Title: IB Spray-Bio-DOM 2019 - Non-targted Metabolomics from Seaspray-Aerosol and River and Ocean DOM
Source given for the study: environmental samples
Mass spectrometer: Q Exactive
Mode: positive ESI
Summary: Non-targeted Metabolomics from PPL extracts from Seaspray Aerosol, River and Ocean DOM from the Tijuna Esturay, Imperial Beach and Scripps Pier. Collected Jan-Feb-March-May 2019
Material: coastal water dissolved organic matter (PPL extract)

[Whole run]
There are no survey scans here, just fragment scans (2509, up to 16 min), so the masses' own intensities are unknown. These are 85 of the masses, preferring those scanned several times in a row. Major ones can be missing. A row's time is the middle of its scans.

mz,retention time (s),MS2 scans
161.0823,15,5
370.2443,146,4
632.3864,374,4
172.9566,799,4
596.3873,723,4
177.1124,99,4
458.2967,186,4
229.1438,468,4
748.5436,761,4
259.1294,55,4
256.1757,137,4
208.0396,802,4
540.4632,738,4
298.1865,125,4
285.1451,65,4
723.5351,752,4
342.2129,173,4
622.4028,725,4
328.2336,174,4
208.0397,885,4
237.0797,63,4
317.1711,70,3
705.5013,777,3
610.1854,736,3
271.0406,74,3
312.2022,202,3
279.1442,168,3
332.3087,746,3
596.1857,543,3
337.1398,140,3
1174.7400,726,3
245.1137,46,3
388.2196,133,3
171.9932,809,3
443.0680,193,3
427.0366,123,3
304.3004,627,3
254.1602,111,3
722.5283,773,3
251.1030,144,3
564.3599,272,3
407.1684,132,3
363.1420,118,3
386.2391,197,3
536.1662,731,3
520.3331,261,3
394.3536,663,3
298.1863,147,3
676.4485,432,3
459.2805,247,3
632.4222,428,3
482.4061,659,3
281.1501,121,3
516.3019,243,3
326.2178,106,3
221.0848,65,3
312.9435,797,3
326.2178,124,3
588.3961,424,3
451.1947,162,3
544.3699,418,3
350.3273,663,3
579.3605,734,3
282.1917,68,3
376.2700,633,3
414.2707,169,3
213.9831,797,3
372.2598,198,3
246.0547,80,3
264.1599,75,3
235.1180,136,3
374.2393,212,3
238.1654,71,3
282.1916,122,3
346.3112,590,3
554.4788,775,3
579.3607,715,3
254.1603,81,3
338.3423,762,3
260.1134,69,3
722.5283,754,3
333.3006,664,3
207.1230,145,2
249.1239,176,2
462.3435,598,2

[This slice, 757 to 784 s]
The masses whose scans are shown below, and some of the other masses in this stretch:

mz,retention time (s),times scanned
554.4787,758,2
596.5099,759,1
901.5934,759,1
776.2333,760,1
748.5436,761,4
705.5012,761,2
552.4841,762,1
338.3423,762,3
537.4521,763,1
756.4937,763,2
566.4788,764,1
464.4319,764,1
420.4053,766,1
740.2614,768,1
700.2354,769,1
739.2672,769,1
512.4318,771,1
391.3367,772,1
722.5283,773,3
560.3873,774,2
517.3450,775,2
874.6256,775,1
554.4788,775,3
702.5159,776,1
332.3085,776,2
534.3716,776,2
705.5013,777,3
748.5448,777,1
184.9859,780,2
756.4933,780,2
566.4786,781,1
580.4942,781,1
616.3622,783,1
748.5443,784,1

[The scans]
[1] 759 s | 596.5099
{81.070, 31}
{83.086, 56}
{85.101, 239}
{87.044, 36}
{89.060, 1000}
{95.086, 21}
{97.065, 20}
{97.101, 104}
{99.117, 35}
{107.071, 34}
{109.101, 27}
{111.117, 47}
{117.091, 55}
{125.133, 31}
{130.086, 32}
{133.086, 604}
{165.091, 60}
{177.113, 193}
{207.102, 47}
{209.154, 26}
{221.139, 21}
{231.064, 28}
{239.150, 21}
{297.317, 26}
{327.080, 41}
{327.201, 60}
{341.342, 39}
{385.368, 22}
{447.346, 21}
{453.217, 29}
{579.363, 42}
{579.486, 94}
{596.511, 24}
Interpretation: [M+NH4]+ of C32H66O8; a weak lead is CCCCCCCCCCCCCCCCCCOCCOCCOCCOCCOCCOCCOCCO or something close to it.
Peak assignments: 83.086 C6H11+; 85.101 C6H13+; 97.101 C7H13+; 111.117 C8H15+; 117.091 C6H13O2+; 165.091 C10H13O2+; 207.102 C12H15O3+; 327.201 C14H31O8+; 596.511 C32H70NO8+ (precursor)

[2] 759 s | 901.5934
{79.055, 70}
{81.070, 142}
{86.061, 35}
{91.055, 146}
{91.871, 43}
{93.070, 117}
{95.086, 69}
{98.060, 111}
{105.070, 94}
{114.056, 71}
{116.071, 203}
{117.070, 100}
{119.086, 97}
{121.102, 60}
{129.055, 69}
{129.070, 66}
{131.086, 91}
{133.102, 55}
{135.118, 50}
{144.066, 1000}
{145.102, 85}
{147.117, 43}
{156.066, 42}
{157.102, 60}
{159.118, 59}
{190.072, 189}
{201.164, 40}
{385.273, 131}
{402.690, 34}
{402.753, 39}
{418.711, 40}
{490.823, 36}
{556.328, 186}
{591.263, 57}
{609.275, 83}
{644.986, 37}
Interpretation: Small ions: 159.118 C12H15+, 157.102 C12H13+, 145.102 C11H13+, 144.066 C6H10NO3+, 131.086 C10H11+, 129.070 C10H9+, 129.055 C6H9O3+, 121.102 C9H13+, 119.086 C9H11+, 117.070 C9H9+, 116.071 C5H10NO2+, 114.056 C5H8NO2+, 105.070 C8H9+, 98.060 C5H8NO+, 95.086 C7H11+, 93.070 C7H9+, 91.055 C7H7+, 81.070 C6H9+, 79.055 C6H7+. No confident formula. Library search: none.

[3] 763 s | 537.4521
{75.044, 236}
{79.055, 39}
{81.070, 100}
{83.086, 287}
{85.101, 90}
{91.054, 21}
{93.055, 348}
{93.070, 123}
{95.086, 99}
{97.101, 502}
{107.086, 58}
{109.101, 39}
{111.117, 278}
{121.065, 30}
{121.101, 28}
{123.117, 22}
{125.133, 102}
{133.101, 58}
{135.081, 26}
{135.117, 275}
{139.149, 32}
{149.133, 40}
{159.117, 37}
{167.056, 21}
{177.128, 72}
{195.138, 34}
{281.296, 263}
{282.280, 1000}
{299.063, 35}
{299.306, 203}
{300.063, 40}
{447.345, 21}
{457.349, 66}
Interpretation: Best ion formula, uncertain: C33H61O5+. Another ion of the same compound would help confirm this.
Peak assignments: 75.044 C3H7O2+; 81.070 C6H9+; 83.086 C6H11+; 85.101 C6H13+; 93.055 C3H9O3+; 93.070 C7H9+; 95.086 C7H11+; 97.101 C7H13+; 107.086 C8H11+; 111.117 C8H15+; 125.133 C9H17+; 135.117 C10H15+; 177.128 C12H17O+

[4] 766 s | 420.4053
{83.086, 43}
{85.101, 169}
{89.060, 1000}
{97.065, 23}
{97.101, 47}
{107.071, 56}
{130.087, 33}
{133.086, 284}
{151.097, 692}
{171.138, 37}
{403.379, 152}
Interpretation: [M+NH4]+ of C24H50O4; a weak lead is 2-[2-(2-octadecoxyethoxy)ethoxy]ethanol, CCCCCCCCCCCCCCCCCCOCCOCCOCCO or something close to it. Class: Organooxygen compounds.
Peak assignments: 83.086 C6H11+; 85.101 C6H13+; 97.101 C7H13+; 107.071 C4H11O3+; 151.097 C6H15O4+; 403.379 C24H51O4+ (NH3 lost)

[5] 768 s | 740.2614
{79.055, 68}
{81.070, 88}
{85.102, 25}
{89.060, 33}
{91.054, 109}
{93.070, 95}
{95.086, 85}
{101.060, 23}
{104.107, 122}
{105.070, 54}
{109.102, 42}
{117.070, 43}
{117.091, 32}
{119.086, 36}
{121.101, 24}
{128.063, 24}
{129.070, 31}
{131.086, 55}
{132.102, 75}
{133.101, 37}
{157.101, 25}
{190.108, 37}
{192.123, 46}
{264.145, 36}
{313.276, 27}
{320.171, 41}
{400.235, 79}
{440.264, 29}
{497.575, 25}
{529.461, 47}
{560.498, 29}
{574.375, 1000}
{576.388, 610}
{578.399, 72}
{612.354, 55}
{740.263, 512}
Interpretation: Small ions: 132.102 C6H14NO2+, 131.086 C10H11+, 105.070 C8H9+, 104.107 C5H14NO+, 95.086 C7H11+, 93.070 C7H9+, 91.054 C7H7+, 81.070 C6H9+, 79.055 C6H7+. No confident formula. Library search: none.

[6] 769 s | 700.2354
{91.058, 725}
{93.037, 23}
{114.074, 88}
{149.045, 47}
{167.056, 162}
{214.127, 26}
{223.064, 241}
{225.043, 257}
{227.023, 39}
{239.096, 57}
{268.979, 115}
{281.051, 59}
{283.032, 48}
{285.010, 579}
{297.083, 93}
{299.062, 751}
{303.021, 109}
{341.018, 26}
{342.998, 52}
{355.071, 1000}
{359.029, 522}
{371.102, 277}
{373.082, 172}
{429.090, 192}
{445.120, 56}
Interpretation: Likely siloxane background ion.

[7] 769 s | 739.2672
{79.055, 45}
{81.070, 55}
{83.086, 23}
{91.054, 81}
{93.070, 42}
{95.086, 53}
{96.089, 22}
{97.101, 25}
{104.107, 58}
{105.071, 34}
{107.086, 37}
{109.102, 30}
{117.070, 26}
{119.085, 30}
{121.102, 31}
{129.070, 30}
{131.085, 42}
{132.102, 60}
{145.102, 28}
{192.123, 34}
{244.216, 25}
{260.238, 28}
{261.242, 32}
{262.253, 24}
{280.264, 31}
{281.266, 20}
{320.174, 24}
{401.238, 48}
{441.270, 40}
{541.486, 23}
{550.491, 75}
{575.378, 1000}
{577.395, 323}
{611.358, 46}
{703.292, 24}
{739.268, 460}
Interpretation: Small ions: 132.102 C6H14NO2+, 104.107 C5H14NO+, 95.086 C7H11+, 91.054 C7H7+, 81.070 C6H9+. No confident formula. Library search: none.

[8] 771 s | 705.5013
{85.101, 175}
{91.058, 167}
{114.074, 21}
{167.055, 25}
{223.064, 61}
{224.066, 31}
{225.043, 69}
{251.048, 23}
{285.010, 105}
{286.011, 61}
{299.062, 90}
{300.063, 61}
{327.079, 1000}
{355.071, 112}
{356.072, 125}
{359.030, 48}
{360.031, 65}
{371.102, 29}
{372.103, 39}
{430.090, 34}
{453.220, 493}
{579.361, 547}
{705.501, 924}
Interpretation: Best ion formula, uncertain: C45H70O4P+. A better scan would help confirm this.
Peak assignments: 85.101 C6H13+; 327.079 C18H16O4P+; 453.220 C27H34O4P+; 579.361 C36H52O4P+; 705.501 C45H70O4P+ (precursor)
Possible structures for C45H69O4P [M+H]+ (probability): tris(2-nonylphenyl) phosphate, CCCCCCCCCc1ccccc1OP(=O)(Oc1ccccc1CCCCCCCCC)Oc1ccccc1CCCCCCCCC (0.10); CCCCCCC(C)(C)c1ccc(OP(=O)(Oc2ccc(C(C)(C)CCCCCC)cc2)Oc2ccc(C(C)(C)CCCCCC)cc2)cc1 (in silico) (0.04); tris(4-nonylphenyl) phosphate, CCCCCCCCCc1ccc(OP(=O)(Oc2ccc(CCCCCCCCC)cc2)Oc2ccc(CCCCCCCCC)cc2)cc1 (0.03); other (0.83)

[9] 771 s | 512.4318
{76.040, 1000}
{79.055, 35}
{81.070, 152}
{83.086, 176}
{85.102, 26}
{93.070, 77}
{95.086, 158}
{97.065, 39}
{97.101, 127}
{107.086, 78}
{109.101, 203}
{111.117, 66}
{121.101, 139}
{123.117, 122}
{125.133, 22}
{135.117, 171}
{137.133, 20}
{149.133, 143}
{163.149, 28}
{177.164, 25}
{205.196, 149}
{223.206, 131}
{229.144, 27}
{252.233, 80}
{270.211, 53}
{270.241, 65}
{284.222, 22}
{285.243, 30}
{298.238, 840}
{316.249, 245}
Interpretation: [M+H]+ of C30H57NO5; a weak lead is 2-(9-decanoyloxyoctadecanoylamino)acetic acid, CCCCCCCCCC(=O)OC(CCCCCCCCC)CCCCCCCC(=O)NCC(=O)O or something close to it. Class: Carboxylic acids and derivatives.
Peak assignments: 76.040 C2H6NO2+; 81.070 C6H9+; 83.086 C6H11+; 93.070 C7H9+; 95.086 C7H11+; 97.101 C7H13+; 107.086 C8H11+; 109.101 C8H13+; 111.117 C8H15+; 121.101 C9H13+; 123.117 C9H15+; 135.117 C10H15+; 149.133 C11H17+; 205.196 C15H25+; 223.206 C15H27O+; 252.233 C16H30NO+; 298.238 C17H32NO3+; 316.249 C17H34NO4+

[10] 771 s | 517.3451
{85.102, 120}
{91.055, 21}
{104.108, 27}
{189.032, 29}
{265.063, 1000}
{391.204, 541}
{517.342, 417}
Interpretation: Best ion formula, uncertain: C31H50O4P+. Class: Organic phosphoric acids and derivatives.
Peak assignments: 85.102 C6H13+; 265.063 C13H14O4P+; 391.204 C22H32O4P+; 517.342 C31H50O4P+ (precursor)

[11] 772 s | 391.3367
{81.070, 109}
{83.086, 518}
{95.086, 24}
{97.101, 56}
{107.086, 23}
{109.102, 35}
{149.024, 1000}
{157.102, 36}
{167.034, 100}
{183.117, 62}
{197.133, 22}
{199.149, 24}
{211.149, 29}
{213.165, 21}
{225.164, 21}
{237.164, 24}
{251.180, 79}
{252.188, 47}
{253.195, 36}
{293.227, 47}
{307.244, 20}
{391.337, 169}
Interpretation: Small ions: 97.101 C7H13+, 83.086 C6H11+, 81.070 C6H9+. No confident formula. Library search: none.

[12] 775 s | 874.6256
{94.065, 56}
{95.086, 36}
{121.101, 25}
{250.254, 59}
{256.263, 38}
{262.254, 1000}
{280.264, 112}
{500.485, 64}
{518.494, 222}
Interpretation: Probably Hex2Cer 35:2;O2, C47H87NO13, as [M+H]+.
Peak assignments: 94.065 C6H8N+; 250.254 C17H32N+; 262.254 C18H32N+; 280.264 C18H34NO+; 518.494 C34H64NO2+

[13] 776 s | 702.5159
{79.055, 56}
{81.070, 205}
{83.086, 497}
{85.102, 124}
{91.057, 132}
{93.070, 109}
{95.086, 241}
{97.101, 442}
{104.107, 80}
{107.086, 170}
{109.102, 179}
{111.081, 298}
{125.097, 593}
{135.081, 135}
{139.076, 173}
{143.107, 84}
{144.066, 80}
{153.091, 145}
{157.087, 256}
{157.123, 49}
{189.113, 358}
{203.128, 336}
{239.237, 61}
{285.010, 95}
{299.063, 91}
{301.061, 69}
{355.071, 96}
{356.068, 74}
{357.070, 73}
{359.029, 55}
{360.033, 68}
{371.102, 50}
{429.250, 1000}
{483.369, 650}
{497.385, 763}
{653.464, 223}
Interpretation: Best ion formula, uncertain: C38H72NO10+.
Peak assignments: 79.055 C6H7+; 81.070 C6H9+; 83.086 C6H11+; 85.102 C6H13+; 93.070 C7H9+; 95.086 C7H11+; 97.101 C7H13+; 107.086 C8H11+; 109.102 C8H13+; 111.081 C7H11O+; 125.097 C8H13O+; 135.081 C9H11O+; 139.076 C8H11O2+; 143.107 C8H15O2+; 153.091 C9H13O2+; 157.087 C8H13O3+; 157.123 C9H17O2+; 189.113 C9H17O4+; 203.128 C10H19O4+; 239.237 C16H31O+; 429.250 C22H37O8+; 483.369 C28H51O6+; 497.385 C29H53O6+; 653.464 C37H65O9+

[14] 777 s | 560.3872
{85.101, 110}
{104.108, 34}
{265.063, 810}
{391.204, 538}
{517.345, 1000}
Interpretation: Small ions: 85.101 C6H13+. Formula candidates: C33H55NO4P+ 0.33. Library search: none.

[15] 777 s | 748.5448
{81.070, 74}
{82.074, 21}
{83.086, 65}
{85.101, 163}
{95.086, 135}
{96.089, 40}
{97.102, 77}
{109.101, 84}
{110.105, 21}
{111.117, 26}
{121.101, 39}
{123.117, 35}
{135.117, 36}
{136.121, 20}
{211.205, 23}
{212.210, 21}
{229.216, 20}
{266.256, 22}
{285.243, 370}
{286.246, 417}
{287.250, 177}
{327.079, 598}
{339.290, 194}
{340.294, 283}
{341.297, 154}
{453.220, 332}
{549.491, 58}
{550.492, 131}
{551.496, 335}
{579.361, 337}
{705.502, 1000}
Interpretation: Small ions: 109.101 C8H13+, 97.102 C7H13+, 95.086 C7H11+, 85.101 C6H13+, 83.086 C6H11+, 81.070 C6H9+. No confident formula. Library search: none.

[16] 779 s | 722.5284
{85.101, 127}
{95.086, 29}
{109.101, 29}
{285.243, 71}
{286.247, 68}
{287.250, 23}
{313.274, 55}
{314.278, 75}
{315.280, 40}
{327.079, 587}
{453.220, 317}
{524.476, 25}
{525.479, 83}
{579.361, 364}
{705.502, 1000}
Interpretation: Best ion formula, uncertain: C45H73NO4P+.
Peak assignments: 85.101 C6H13+; 327.079 C18H16O4P+; 453.220 C27H34O4P+; 579.361 C36H52O4P+; 705.502 C45H70O4P+ (NH3 lost)
Possible structures for C45H69O4P [M+NH4]+ (probability): tris(4-nonylphenyl) phosphate, CCCCCCCCCc1ccc(OP(=O)(Oc2ccc(CCCCCCCCC)cc2)Oc2ccc(CCCCCCCCC)cc2)cc1 (0.20); tris(2-nonylphenyl) phosphate, CCCCCCCCCc1ccccc1OP(=O)(Oc1ccccc1CCCCCCCCC)Oc1ccccc1CCCCCCCCC (0.05); (3-nonylphenyl) bis(4-nonylphenyl) phosphate, CCCCCCCCCc1ccc(OP(=O)(Oc2ccc(CCCCCCCCC)cc2)Oc2cccc(CCCCCCCCC)c2)cc1 (0.03); CC(C)CCCCCCc1ccc(OP(=O)(Oc2ccc(CCCCCCC(C)C)cc2)Oc2ccc(CCCCCCC(C)C)cc2)cc1 (in silico) (0.03); other (0.69)

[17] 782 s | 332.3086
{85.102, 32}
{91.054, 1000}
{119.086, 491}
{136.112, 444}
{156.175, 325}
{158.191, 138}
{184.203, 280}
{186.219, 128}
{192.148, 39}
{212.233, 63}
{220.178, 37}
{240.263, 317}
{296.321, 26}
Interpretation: Small ions: 158.191 C10H24N+, 156.175 C10H22N+, 119.086 C9H11+, 91.054 C7H7+. Possible markers: 91.054 (benzyl or tropylium). Formula candidates: C20H43ClN+ 0.20. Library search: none.

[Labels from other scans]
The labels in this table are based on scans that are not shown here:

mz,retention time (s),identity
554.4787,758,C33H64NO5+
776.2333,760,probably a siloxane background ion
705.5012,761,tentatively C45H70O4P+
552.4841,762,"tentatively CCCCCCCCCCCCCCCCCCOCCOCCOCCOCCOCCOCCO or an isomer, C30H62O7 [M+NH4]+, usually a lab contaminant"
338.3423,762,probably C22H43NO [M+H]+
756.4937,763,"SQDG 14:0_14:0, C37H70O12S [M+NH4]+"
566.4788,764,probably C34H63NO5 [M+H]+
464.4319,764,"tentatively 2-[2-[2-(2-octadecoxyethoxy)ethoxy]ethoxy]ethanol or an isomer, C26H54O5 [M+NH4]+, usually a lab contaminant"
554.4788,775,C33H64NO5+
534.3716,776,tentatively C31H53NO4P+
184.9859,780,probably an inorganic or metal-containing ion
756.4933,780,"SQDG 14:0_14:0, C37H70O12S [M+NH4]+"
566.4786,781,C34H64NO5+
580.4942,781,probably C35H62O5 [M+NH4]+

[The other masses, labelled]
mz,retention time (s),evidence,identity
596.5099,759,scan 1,"tentatively CCCCCCCCCCCCCCCCCCOCCOCCOCCOCCOCCOCCOCCO or an isomer, C32H66O8 [M+NH4]+, usually a lab contaminant"
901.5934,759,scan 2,unlabelled
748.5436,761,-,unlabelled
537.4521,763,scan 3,tentatively C33H61O5+
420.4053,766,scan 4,"tentatively 2-[2-(2-octadecoxyethoxy)ethoxy]ethanol or an isomer, C24H50O4 [M+NH4]+, usually a lab contaminant"
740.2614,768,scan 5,unlabelled
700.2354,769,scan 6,probably a siloxane background ion
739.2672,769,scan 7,unlabelled
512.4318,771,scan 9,"tentatively 2-(9-decanoyloxyoctadecanoylamino)acetic acid or an isomer, C30H57NO5 [M+H]+"
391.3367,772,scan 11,unlabelled
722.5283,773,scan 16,tentatively C45H73NO4P+
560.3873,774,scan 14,unlabelled
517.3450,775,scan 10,tentatively C31H50O4P+
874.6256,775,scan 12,"likely Hex2Cer 35:2;O2, C47H87NO13 [M+H]+"
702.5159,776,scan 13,tentatively C38H72NO10+
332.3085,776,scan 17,unlabelled
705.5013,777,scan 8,tentatively C45H70O4P+
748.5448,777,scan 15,unlabelled
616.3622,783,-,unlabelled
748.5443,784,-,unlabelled